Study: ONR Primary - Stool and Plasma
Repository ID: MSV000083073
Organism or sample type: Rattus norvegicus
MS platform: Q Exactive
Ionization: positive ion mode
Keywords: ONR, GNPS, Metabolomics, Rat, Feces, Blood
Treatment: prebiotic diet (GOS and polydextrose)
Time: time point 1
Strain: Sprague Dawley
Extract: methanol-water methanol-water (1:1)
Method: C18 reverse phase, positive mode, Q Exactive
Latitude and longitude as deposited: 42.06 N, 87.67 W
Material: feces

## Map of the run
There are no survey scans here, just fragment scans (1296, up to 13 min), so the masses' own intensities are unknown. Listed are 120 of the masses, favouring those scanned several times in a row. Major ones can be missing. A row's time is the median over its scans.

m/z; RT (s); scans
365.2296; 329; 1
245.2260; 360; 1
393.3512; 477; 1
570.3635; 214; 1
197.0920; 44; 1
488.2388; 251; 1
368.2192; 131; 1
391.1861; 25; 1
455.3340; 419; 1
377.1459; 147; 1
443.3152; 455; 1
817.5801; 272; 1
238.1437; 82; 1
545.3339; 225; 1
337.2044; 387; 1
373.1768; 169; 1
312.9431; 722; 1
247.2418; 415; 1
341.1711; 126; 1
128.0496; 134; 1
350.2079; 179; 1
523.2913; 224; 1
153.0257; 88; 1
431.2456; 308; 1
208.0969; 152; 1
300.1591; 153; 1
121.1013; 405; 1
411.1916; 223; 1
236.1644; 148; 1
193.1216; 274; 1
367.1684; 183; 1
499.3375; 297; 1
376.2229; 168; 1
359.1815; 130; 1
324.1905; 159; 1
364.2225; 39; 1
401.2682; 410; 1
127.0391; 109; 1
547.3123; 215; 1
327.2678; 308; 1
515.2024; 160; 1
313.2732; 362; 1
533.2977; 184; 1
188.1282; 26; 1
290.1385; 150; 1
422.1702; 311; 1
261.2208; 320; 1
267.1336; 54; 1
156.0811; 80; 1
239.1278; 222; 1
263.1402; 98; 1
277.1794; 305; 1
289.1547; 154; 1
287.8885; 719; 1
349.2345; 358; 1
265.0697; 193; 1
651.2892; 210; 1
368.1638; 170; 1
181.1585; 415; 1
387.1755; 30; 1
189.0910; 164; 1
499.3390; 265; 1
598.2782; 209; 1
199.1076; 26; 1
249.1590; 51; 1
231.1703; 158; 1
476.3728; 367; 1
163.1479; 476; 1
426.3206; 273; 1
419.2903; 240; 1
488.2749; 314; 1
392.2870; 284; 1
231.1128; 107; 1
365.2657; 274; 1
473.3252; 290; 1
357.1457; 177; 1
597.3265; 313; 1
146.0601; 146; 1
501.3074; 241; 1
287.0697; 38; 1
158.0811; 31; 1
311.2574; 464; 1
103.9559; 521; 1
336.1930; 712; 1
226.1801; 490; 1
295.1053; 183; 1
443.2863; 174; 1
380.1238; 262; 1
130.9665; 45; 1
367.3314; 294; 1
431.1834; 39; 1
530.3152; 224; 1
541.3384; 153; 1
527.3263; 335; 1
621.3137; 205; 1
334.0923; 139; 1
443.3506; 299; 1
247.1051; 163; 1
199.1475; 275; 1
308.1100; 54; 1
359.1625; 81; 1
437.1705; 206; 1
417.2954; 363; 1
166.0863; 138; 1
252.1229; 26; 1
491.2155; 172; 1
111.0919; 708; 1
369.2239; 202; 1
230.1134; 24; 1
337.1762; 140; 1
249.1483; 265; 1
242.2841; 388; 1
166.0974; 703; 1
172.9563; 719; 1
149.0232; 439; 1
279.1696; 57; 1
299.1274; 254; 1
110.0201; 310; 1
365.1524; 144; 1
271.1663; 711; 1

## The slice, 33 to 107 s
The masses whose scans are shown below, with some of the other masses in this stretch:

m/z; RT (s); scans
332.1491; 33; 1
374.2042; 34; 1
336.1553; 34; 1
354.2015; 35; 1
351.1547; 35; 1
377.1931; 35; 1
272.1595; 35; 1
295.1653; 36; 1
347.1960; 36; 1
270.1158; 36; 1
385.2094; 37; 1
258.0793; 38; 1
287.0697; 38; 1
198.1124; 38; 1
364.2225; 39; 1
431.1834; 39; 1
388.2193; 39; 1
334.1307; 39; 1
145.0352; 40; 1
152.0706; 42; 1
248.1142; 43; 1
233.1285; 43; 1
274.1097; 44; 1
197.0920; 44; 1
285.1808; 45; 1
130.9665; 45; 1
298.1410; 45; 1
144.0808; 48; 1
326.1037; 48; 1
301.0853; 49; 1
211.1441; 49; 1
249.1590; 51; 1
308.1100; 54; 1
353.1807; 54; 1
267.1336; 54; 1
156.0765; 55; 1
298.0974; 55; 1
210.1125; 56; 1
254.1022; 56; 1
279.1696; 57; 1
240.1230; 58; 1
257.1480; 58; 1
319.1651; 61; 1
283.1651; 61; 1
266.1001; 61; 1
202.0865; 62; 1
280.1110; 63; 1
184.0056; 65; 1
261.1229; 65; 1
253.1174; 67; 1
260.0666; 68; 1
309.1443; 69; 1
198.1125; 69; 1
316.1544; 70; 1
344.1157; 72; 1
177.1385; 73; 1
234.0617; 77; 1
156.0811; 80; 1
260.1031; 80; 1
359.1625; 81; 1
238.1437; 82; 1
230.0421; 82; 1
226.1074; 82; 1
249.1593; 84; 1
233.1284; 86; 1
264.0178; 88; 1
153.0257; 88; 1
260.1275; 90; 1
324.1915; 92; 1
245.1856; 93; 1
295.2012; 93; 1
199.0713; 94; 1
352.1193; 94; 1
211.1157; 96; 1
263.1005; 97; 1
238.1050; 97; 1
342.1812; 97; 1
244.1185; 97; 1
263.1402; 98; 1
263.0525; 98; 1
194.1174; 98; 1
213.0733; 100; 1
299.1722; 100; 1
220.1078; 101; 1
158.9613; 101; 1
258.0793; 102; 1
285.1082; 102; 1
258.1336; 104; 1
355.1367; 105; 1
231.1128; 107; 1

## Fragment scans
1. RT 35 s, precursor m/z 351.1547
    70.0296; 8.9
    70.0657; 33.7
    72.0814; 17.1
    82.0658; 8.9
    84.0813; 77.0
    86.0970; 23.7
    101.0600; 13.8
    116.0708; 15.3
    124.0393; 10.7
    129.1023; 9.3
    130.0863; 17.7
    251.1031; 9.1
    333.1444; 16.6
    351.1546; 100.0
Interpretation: Best ion formula, uncertain: C17H23N2O6+.
Assigned peaks: 70.0296 = C3H4NO+; 70.0657 = C4H8N+; 72.0814 = C4H10N+; 82.0658 = C5H8N+; 84.0813 = C5H10N+; 86.0970 = C5H12N+; 101.0600 = C5H9O2+; 116.0708 = C5H10NO2+; 124.0393 = C6H6NO2+; 129.1023 = C6H13N2O+; 130.0863 = C6H12NO2+; 251.1031 = C12H15N2O4+; 333.1444 = C17H21N2O5+; 351.1546 = C17H23N2O6+ (precursor)

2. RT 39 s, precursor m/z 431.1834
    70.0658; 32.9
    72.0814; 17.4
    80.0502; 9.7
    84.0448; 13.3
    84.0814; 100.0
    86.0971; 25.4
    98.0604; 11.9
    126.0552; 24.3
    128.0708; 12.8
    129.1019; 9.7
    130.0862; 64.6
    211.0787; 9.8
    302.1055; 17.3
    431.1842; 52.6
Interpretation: By mass alone: 130.0862 C6H12NO2+, 128.0708 C6H10NO2+, 126.0552 C6H8NO2+, 98.0604 C5H8NO+, 86.0971 C5H12N+, 84.0814 C5H10N+, 84.0448 C4H6NO+, 80.0502 C5H6N+, 72.0814 C4H10N+, 70.0658 C4H8N+. Tentative formulas, best first: C19H31N2O7S+ 0.19.

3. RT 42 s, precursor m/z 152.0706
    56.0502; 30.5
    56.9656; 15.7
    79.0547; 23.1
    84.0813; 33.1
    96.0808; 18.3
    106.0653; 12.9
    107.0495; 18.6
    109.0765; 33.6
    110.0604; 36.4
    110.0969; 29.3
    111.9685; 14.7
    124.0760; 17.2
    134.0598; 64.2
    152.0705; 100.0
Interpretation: Ion formula C8H10NO2+; adduct and structure open.
Assigned peaks: 56.0502 = C3H6N+; 79.0547 = C6H7+; 96.0808 = C6H10N+; 106.0653 = C7H8N+; 107.0495 = C7H7O+; 110.0604 = C6H8NO+; 124.0760 = C7H10NO+; 134.0598 = C8H8NO+; 152.0705 = C8H10NO2+ (precursor)
Possible structures for C8H9NO2 [M+H]+ (probability): 1,2,3,6-Tetrahydrophthalimide, O=C1NC(=O)C2CC=CCC12, p=0.19; Coclauril, N#CC=C1C=CC(O)CC1O, p=0.04; 7-acetyl-1,3-dihydroazepin-2-one, CC(=O)C1=CC=CCC(=O)N1, p=0.04; none of these, p=0.73

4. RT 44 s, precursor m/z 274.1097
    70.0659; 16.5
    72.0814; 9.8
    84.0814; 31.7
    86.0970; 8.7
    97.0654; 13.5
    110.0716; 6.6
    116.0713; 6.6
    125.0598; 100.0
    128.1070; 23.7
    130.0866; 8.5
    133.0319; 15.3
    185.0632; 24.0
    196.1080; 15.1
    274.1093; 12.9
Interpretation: By mass alone: 130.0866 C6H12NO2+, 128.1070 C7H14NO+, 125.0598 C7H9O2+, 116.0713 C5H10NO2+, 110.0716 C5H8N3+, 97.0654 C6H9O+, 86.0970 C5H12N+, 84.0814 C5H10N+, 72.0814 C4H10N+, 70.0659 C4H8N+. Tentative formulas, best first: C12H20NO4S+ 0.21.

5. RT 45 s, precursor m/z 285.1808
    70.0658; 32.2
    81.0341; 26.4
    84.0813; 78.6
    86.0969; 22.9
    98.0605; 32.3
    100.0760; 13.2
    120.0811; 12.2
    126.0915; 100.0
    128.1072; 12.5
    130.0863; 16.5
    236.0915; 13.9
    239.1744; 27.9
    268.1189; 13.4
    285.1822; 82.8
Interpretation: Likely formula C14H24N2O4 ([M+H]+, ion C14H25N2O4+).
Assigned peaks: 70.0658 = C4H8N+; 81.0341 = C5H5O+; 84.0813 = C5H10N+; 86.0969 = C5H12N+; 98.0605 = C5H8NO+; 100.0760 = C5H10NO+; 120.0811 = C8H10N+; 126.0915 = C7H12NO+; 128.1072 = C7H14NO+; 130.0863 = C6H12NO2+; 285.1822 = C14H25N2O4+ (precursor)
Possible structures for C14H24N2O4 [M+H]+ (probability): CCC(C)C(NC(=O)C1CCCN(C(C)=O)C1)C(=O)O, p=0.14; none of these, p=0.86

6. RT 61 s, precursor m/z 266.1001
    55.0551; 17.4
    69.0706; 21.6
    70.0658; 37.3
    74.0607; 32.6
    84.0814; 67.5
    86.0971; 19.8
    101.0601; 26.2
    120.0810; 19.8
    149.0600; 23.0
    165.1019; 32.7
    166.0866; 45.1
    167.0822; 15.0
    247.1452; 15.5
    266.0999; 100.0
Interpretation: By mass alone: 120.0810 C8H10N+, 101.0601 C5H9O2+, 86.0971 C5H12N+, 84.0814 C5H10N+, 74.0607 C3H8NO+, 70.0658 C4H8N+, 69.0706 C5H9+.

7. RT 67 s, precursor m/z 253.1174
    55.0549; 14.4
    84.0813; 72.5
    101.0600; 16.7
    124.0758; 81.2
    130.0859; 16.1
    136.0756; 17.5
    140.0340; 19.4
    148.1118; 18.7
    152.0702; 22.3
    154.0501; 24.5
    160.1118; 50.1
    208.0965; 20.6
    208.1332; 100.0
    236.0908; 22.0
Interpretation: Losses from the precursor: NH3 to 236.0908, CH3NO to 208.0965, C5H7NO3 to 124.0758. By mass alone: 154.0501 C7H8NO3+, 148.1118 C10H14N+, 140.0340 C6H6NO3+, 124.0758 C7H10NO+, 101.0600 C5H9O2+, 84.0813 C5H10N+, 55.0549 C4H7+.

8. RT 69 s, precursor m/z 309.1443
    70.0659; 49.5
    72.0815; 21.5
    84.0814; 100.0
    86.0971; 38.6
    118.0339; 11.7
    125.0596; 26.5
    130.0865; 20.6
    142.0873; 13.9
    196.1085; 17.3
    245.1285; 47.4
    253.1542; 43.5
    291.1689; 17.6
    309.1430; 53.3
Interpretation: Ion formula C15H21N2O5+; adduct and structure open.
Assigned peaks: 70.0659 = C4H8N+; 72.0815 = C4H10N+; 84.0814 = C5H10N+; 86.0971 = C5H12N+; 125.0596 = C7H9O2+; 130.0865 = C6H12NO2+; 142.0873 = C7H12NO2+; 245.1285 = C14H17N2O2+; 253.1542 = C13H21N2O3+; 309.1430 = C15H21N2O5+ (precursor)

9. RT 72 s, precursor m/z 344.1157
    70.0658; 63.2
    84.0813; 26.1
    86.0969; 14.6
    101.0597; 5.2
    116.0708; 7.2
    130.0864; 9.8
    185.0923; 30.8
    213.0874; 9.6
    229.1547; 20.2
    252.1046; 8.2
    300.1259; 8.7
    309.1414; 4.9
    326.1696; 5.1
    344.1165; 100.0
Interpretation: Losses from the precursor: CO2 to 300.1259. By mass alone: 130.0864 C6H12NO2+, 116.0708 C5H10NO2+, 101.0597 C5H9O2+, 86.0969 C5H12N+, 84.0813 C5H10N+, 70.0658 C4H8N+.

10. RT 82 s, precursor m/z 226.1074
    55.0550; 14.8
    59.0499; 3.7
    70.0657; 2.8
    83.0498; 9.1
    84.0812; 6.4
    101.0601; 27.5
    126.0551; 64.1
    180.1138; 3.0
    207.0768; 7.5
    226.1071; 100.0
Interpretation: Likely formula C11H15NO4 ([M+H]+, ion C11H16NO4+).
Assigned peaks: 55.0550 = C4H7+; 59.0499 = C3H7O+; 70.0657 = C4H8N+; 83.0498 = C5H7O+; 84.0812 = C5H10N+; 101.0601 = C5H9O2+; 126.0551 = C6H8NO2+; 226.1071 = C11H16NO4+ (precursor)
Possible structures for C11H15NO4 [M+H]+ (probability): 5-(3-hydroxy-2-methyl-4-oxo-1-pyridinyl)pentanoic acid, Cc1c(O)c(=O)ccn1CCCCC(=O)O, p=0.17; Cc1cc(O)cc(=O)n1CCCCC(=O)O (in silico), p=0.06; none of these, p=0.77

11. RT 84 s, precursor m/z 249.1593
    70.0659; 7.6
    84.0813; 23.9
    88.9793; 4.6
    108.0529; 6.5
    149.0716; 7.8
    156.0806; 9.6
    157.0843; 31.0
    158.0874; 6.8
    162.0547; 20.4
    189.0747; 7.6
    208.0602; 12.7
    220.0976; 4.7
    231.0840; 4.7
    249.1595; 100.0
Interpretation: Best ion formula, uncertain: C14H21N2O2+. This ion alone may not settle the call.

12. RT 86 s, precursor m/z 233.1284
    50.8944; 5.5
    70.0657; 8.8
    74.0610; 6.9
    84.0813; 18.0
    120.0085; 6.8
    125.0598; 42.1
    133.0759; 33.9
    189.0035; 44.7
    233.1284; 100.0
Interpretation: Best ion formula, uncertain: C13H17N2O2+.
Assigned peaks: 70.0657 = C4H8N+; 74.0610 = C3H8NO+; 84.0813 = C5H10N+; 125.0598 = C7H9O2+; 133.0759 = C8H9N2+; 233.1284 = C13H17N2O2+ (precursor)

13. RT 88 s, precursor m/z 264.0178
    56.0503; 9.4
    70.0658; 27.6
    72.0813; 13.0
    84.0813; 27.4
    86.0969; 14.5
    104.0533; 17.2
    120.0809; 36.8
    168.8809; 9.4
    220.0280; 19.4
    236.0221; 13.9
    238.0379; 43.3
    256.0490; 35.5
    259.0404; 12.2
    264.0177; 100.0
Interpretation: Losses from the precursor: CO2 to 220.0280. By mass alone: 70.0658 C4H8N+.

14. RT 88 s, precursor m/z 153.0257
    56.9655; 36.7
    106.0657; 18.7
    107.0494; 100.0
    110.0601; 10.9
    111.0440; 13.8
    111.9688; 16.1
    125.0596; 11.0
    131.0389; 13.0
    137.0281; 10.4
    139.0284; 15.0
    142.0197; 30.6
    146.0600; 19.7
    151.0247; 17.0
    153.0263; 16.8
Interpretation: By mass alone: 107.0494 C7H7O+.

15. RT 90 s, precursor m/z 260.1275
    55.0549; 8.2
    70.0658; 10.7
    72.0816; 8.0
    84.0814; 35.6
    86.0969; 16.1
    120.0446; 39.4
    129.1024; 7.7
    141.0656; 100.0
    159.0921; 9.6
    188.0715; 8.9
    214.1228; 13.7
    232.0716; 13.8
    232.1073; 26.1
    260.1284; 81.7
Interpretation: Losses from the precursor: CH2O2 to 214.1228. By mass alone: 129.1024 C6H13N2O+, 86.0969 C5H12N+, 84.0814 C5H10N+, 70.0658 C4H8N+, 55.0549 C4H7+.

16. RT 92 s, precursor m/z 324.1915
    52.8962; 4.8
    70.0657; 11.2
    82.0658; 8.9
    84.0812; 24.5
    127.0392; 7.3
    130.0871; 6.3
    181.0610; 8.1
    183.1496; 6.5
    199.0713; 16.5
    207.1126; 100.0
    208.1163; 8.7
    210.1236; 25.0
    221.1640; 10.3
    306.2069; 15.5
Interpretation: Tentative formulas, best first: C16H26N3O4+ 0.87. Top candidate: [M+H]+ of C16H25N3O4. If C16H26N3O4+: fragments: 210.1236 C10H16N3O2+, 207.1126 C11H15N2O2+, 199.0713 C8H11N2O4+, 183.1496 C10H19N2O+, 181.0610 C8H9N2O3+, 130.0871 C6H12NO2+, 127.0392 C6H7O3+, 84.0812 C5H10N+, 82.0658 C5H8N+, 70.0657 C4H8N+.

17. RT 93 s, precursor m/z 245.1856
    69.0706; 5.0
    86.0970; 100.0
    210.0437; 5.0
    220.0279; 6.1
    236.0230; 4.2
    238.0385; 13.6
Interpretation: [M+H]+ of C12H24N2O3; a weak lead is H-Leu-Ile-OH, CCC(C)C(NC(=O)C(N)CC(C)C)C(=O)O or something close to it. This scan alone may not settle the call.
Assigned peaks: 69.0706 = C5H9+; 86.0970 = C5H12N+

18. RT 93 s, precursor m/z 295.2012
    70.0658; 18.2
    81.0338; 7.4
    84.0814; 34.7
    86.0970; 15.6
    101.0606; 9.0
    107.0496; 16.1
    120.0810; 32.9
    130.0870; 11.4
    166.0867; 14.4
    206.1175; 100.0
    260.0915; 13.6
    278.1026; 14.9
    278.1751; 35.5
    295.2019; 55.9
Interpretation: Formula C16H26N2O3 ([M+H]+), rings plus double bonds: 5. No structure assigned.
Assigned peaks: 70.0658 = C4H8N+; 81.0338 = C5H5O+; 84.0814 = C5H10N+; 86.0970 = C5H12N+; 101.0606 = C5H9O2+; 107.0496 = C7H7O+; 120.0810 = C8H10N+; 130.0870 = C6H12NO2+; 166.0867 = C9H12NO2+; 206.1175 = C12H16NO2+; 278.1751 = C16H24NO3+; 295.2019 = C16H27N2O3+ (precursor)

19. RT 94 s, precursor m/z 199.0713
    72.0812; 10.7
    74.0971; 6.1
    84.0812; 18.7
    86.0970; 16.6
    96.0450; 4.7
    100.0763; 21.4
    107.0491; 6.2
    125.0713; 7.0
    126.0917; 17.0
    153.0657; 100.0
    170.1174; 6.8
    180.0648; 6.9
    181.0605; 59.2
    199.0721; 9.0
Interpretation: Ion formula C8H11N2O4+; adduct and structure open.
Assigned peaks: 84.0812 = C5H10N+; 96.0450 = C5H6NO+; 100.0763 = C5H10NO+; 107.0491 = C7H7O+; 125.0713 = C6H9N2O+; 153.0657 = C7H9N2O2+; 181.0605 = C8H9N2O3+; 199.0721 = C8H11N2O4+ (precursor)

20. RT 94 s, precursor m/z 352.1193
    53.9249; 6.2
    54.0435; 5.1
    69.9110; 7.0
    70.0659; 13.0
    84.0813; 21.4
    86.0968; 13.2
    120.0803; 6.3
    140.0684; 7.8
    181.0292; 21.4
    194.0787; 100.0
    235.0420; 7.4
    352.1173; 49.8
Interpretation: Best ion formula, uncertain: C15H23NNaO5S+. This ion alone may not settle the call.
Assigned peaks: 70.0659 = C4H8N+; 84.0813 = C5H10N+; 86.0968 = C5H12N+; 120.0803 = C8H10N+; 140.0684 = C5H11NNaO2+; 194.0787 = C8H13NNaO3+; 235.0420 = C12H11O3S+; 352.1173 = C15H23NNaO5S+ (precursor)

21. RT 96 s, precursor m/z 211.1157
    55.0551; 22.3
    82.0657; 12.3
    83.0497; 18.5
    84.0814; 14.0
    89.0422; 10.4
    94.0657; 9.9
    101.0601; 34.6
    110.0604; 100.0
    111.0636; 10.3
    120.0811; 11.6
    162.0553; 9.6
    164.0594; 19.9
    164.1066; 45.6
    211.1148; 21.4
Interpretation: Best ion formula, uncertain: C11H16NO3+. What was isolated is the M+1 isotope of that ion.

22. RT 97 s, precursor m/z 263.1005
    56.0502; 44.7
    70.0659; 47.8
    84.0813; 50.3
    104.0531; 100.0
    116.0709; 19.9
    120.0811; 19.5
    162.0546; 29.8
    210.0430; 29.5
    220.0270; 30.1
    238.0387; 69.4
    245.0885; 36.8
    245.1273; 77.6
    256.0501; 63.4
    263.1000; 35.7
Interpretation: By mass alone: 120.0811 C8H10N+, 116.0709 C5H10NO2+, 84.0813 C5H10N+, 70.0659 C4H8N+, 56.0502 C3H6N+.

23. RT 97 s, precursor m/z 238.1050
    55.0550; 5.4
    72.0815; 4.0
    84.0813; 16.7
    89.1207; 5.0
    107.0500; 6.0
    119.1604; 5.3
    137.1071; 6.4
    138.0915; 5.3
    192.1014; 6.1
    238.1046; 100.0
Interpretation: Likely formula C10H17NO4 ([M+Na]+, ion C10H17NNaO4+). This ion alone may not settle the call.
Assigned peaks: 55.0550 = C4H7+; 72.0815 = C4H10N+; 84.0813 = C5H10N+; 107.0500 = C7H7O+; 138.0915 = C8H12NO+; 238.1046 = C10H17NNaO4+ (precursor)

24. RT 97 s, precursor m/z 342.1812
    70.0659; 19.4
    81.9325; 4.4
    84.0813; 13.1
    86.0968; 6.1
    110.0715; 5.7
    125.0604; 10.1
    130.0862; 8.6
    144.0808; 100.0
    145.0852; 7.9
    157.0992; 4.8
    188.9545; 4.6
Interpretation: Ion C19H24N3O3+; neutral C19H23N3O3, RDBE 10; structure open.
Assigned peaks: 70.0659 = C4H8N+; 84.0813 = C5H10N+; 86.0968 = C5H12N+; 110.0715 = C5H8N3+; 125.0604 = C7H9O2+; 130.0862 = C6H12NO2+; 144.0808 = C10H10N+

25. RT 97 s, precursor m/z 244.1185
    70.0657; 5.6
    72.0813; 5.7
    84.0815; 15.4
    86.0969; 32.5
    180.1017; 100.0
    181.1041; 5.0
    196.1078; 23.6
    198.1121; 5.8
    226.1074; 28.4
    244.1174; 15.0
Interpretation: Likely formula C11H17NO5 ([M+H]+, ion C11H18NO5+).
Assigned peaks: 70.0657 = C4H8N+; 72.0813 = C4H10N+; 84.0815 = C5H10N+; 86.0969 = C5H12N+; 180.1017 = C10H14NO2+; 226.1074 = C11H16NO4+; 244.1174 = C11H18NO5+ (precursor)

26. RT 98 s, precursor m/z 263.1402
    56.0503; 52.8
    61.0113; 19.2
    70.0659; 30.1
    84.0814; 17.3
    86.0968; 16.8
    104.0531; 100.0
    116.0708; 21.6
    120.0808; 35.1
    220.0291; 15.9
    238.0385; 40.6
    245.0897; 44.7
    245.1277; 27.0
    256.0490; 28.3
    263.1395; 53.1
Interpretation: By mass alone: 120.0808 C8H10N+, 116.0708 C5H10NO2+, 86.0968 C5H12N+, 84.0814 C5H10N+, 70.0659 C4H8N+.

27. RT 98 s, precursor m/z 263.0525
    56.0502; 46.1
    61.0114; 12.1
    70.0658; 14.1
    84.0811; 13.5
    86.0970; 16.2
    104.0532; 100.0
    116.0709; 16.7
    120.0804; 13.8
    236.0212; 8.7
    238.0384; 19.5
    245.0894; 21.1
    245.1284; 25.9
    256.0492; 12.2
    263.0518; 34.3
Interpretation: By mass alone: 116.0709 C5H10NO2+, 86.0970 C5H12N+, 84.0811 C5H10N+.

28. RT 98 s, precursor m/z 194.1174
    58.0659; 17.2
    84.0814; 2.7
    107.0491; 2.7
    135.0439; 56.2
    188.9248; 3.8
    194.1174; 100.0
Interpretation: [M]+ of C11H16NO2; best candidate, uncertain: (4-carboxyphenyl)methyl-trimethylazanium, C[N+](C)(C)Cc1ccc(C(=O)O)cc1.
Assigned peaks: 58.0659 = C3H8N+; 84.0814 = C5H10N+; 107.0491 = C7H7O+; 135.0439 = C8H7O2+; 194.1174 = C11H16NO2+ (precursor)
Possible structures for C11H16NO2 [M]+ (probability): (4-carboxyphenyl)methyl-trimethylazanium, C[N+](C)(C)Cc1ccc(C(=O)O)cc1, p=0.57; (3-carboxyphenyl)methyl-trimethylazanium, C[N+](C)(C)Cc1cccc(C(=O)O)c1, p=0.06; none of these, p=0.37

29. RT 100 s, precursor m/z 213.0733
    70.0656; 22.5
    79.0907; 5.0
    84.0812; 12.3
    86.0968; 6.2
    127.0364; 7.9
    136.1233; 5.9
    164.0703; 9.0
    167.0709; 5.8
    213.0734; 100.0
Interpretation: By mass alone: 70.0656 C4H8N+.

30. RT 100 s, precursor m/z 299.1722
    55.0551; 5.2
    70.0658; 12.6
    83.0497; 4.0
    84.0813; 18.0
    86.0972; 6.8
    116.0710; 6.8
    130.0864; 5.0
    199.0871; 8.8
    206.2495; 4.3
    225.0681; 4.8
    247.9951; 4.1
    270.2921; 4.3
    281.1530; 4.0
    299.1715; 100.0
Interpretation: By mass alone: 130.0864 C6H12NO2+, 116.0710 C5H10NO2+, 86.0972 C5H12N+, 84.0813 C5H10N+, 83.0497 C5H7O+, 70.0658 C4H8N+.

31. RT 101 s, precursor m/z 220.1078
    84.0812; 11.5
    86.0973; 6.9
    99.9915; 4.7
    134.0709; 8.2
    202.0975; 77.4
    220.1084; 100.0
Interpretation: Ion formula C11H14N3O2+; adduct and structure open.
Assigned peaks: 84.0812 = C5H10N+; 134.0709 = C7H8N3+; 202.0975 = C11H12N3O+; 220.1084 = C11H14N3O2+ (precursor)

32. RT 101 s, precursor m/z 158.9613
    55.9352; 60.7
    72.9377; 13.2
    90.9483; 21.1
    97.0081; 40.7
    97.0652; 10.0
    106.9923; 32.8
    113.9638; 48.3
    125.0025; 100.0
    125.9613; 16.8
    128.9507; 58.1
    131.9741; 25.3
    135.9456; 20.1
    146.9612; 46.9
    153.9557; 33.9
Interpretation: Reads as salt cluster ion.

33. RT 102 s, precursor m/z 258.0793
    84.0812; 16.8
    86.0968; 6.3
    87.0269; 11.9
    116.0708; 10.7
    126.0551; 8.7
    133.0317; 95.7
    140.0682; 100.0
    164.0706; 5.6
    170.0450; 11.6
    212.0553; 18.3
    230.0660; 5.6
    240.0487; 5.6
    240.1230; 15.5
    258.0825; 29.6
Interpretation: By mass alone: 126.0551 C6H8NO2+, 116.0708 C5H10NO2+, 86.0968 C5H12N+, 84.0812 C5H10N+.

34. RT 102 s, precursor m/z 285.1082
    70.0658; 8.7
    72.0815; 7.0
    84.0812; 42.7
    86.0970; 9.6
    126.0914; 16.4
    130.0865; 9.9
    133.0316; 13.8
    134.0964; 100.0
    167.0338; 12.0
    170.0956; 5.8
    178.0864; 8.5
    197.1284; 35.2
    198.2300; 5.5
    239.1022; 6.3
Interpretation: Tentative formulas, best first: C12H17N2O6+ 0.90. Top candidate: [M+H]+ of C12H16N2O6. If C12H17N2O6+: assigned product ions: 239.1022 C11H15N2O4+, 197.1284 C10H17N2O2+, 178.0864 C10H12NO2+, 167.0338 C8H7O4+, 134.0964 C9H12N+, 130.0865 C6H12NO2+, 126.0914 C7H12NO+, 86.0970 C5H12N+, 84.0812 C5H10N+, 72.0815 C4H10N+, 70.0658 C4H8N+.

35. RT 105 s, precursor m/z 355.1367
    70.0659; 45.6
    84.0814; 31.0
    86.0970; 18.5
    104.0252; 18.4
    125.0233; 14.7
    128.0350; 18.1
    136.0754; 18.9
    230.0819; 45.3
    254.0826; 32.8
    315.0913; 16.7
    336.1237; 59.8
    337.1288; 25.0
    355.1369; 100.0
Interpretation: By mass alone: 128.0350 C5H6NO3+, 125.0233 C6H5O3+, 86.0970 C5H12N+, 84.0814 C5H10N+, 70.0659 C4H8N+.

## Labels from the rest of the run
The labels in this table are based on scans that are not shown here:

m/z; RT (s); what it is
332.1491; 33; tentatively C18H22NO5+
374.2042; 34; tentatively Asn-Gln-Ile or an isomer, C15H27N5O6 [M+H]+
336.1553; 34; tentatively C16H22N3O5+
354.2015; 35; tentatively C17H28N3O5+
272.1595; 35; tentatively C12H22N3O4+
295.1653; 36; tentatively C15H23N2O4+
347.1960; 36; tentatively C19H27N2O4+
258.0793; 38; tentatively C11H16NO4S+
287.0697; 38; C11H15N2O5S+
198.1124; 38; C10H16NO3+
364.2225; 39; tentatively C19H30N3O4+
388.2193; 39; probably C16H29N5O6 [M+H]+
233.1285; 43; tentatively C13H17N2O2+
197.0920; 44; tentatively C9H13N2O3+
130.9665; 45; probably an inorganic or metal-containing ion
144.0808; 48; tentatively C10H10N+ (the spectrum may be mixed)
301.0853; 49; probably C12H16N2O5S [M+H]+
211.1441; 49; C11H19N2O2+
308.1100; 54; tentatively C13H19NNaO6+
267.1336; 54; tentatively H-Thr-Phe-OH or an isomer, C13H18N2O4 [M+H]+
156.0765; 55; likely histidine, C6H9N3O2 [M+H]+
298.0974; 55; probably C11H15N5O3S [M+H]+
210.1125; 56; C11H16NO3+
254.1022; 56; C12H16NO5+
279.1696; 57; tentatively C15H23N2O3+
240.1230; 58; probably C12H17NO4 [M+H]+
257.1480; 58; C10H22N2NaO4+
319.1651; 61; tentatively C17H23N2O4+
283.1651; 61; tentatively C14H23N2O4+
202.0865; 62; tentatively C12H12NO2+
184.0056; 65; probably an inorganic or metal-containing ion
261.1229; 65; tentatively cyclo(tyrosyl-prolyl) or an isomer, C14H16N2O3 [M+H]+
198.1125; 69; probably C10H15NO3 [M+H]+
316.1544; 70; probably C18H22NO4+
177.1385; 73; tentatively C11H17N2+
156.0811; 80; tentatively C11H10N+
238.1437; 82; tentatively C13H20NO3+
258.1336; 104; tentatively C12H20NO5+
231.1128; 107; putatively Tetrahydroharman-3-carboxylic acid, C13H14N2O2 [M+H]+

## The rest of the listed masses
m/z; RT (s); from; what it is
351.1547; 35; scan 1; tentatively C17H23N2O6+
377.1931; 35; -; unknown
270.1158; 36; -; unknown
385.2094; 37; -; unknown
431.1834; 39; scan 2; unknown
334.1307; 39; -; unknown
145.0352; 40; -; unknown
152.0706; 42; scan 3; C8H10NO2+
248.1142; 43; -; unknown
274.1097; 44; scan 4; unknown
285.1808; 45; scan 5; probably C14H24N2O4 [M+H]+
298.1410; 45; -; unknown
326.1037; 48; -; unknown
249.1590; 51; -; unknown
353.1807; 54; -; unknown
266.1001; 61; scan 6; unknown
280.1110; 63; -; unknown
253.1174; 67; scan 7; unknown
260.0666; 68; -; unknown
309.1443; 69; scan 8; C15H21N2O5+
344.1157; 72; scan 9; unknown
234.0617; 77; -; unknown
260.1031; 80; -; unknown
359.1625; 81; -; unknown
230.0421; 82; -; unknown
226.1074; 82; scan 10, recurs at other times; probably C11H15NO4 [M+H]+ (perhaps background, or a peak's tail)
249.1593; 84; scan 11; tentatively C14H21N2O2+
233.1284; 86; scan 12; tentatively C13H17N2O2+
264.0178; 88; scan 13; unknown
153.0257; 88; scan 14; unknown
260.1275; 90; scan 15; unknown
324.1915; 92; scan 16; unknown
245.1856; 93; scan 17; tentatively H-Leu-Ile-OH or an isomer, C12H24N2O3 [M+H]+
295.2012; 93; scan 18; probably C16H26N2O3 [M+H]+
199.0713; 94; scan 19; C8H11N2O4+
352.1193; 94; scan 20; tentatively C15H23NNaO5S+
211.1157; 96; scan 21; perhaps an isotope peak of C11H16NO3+
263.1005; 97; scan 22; unknown
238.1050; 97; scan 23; probably C10H17NO4 [M+Na]+
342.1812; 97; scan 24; C19H24N3O3+
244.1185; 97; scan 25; probably C11H17NO5 [M+H]+
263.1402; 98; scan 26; unknown
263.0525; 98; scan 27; unknown
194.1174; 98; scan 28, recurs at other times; tentatively (4-carboxyphenyl)methyl-trimethylazanium, C11H16NO2 [M]+, usually a lab contaminant (perhaps background, or a peak's tail)
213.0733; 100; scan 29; unknown
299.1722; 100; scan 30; unknown
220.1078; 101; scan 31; C11H14N3O2+
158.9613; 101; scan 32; probably a salt cluster ion
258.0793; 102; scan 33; unknown
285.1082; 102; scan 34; unknown
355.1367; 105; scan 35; unknown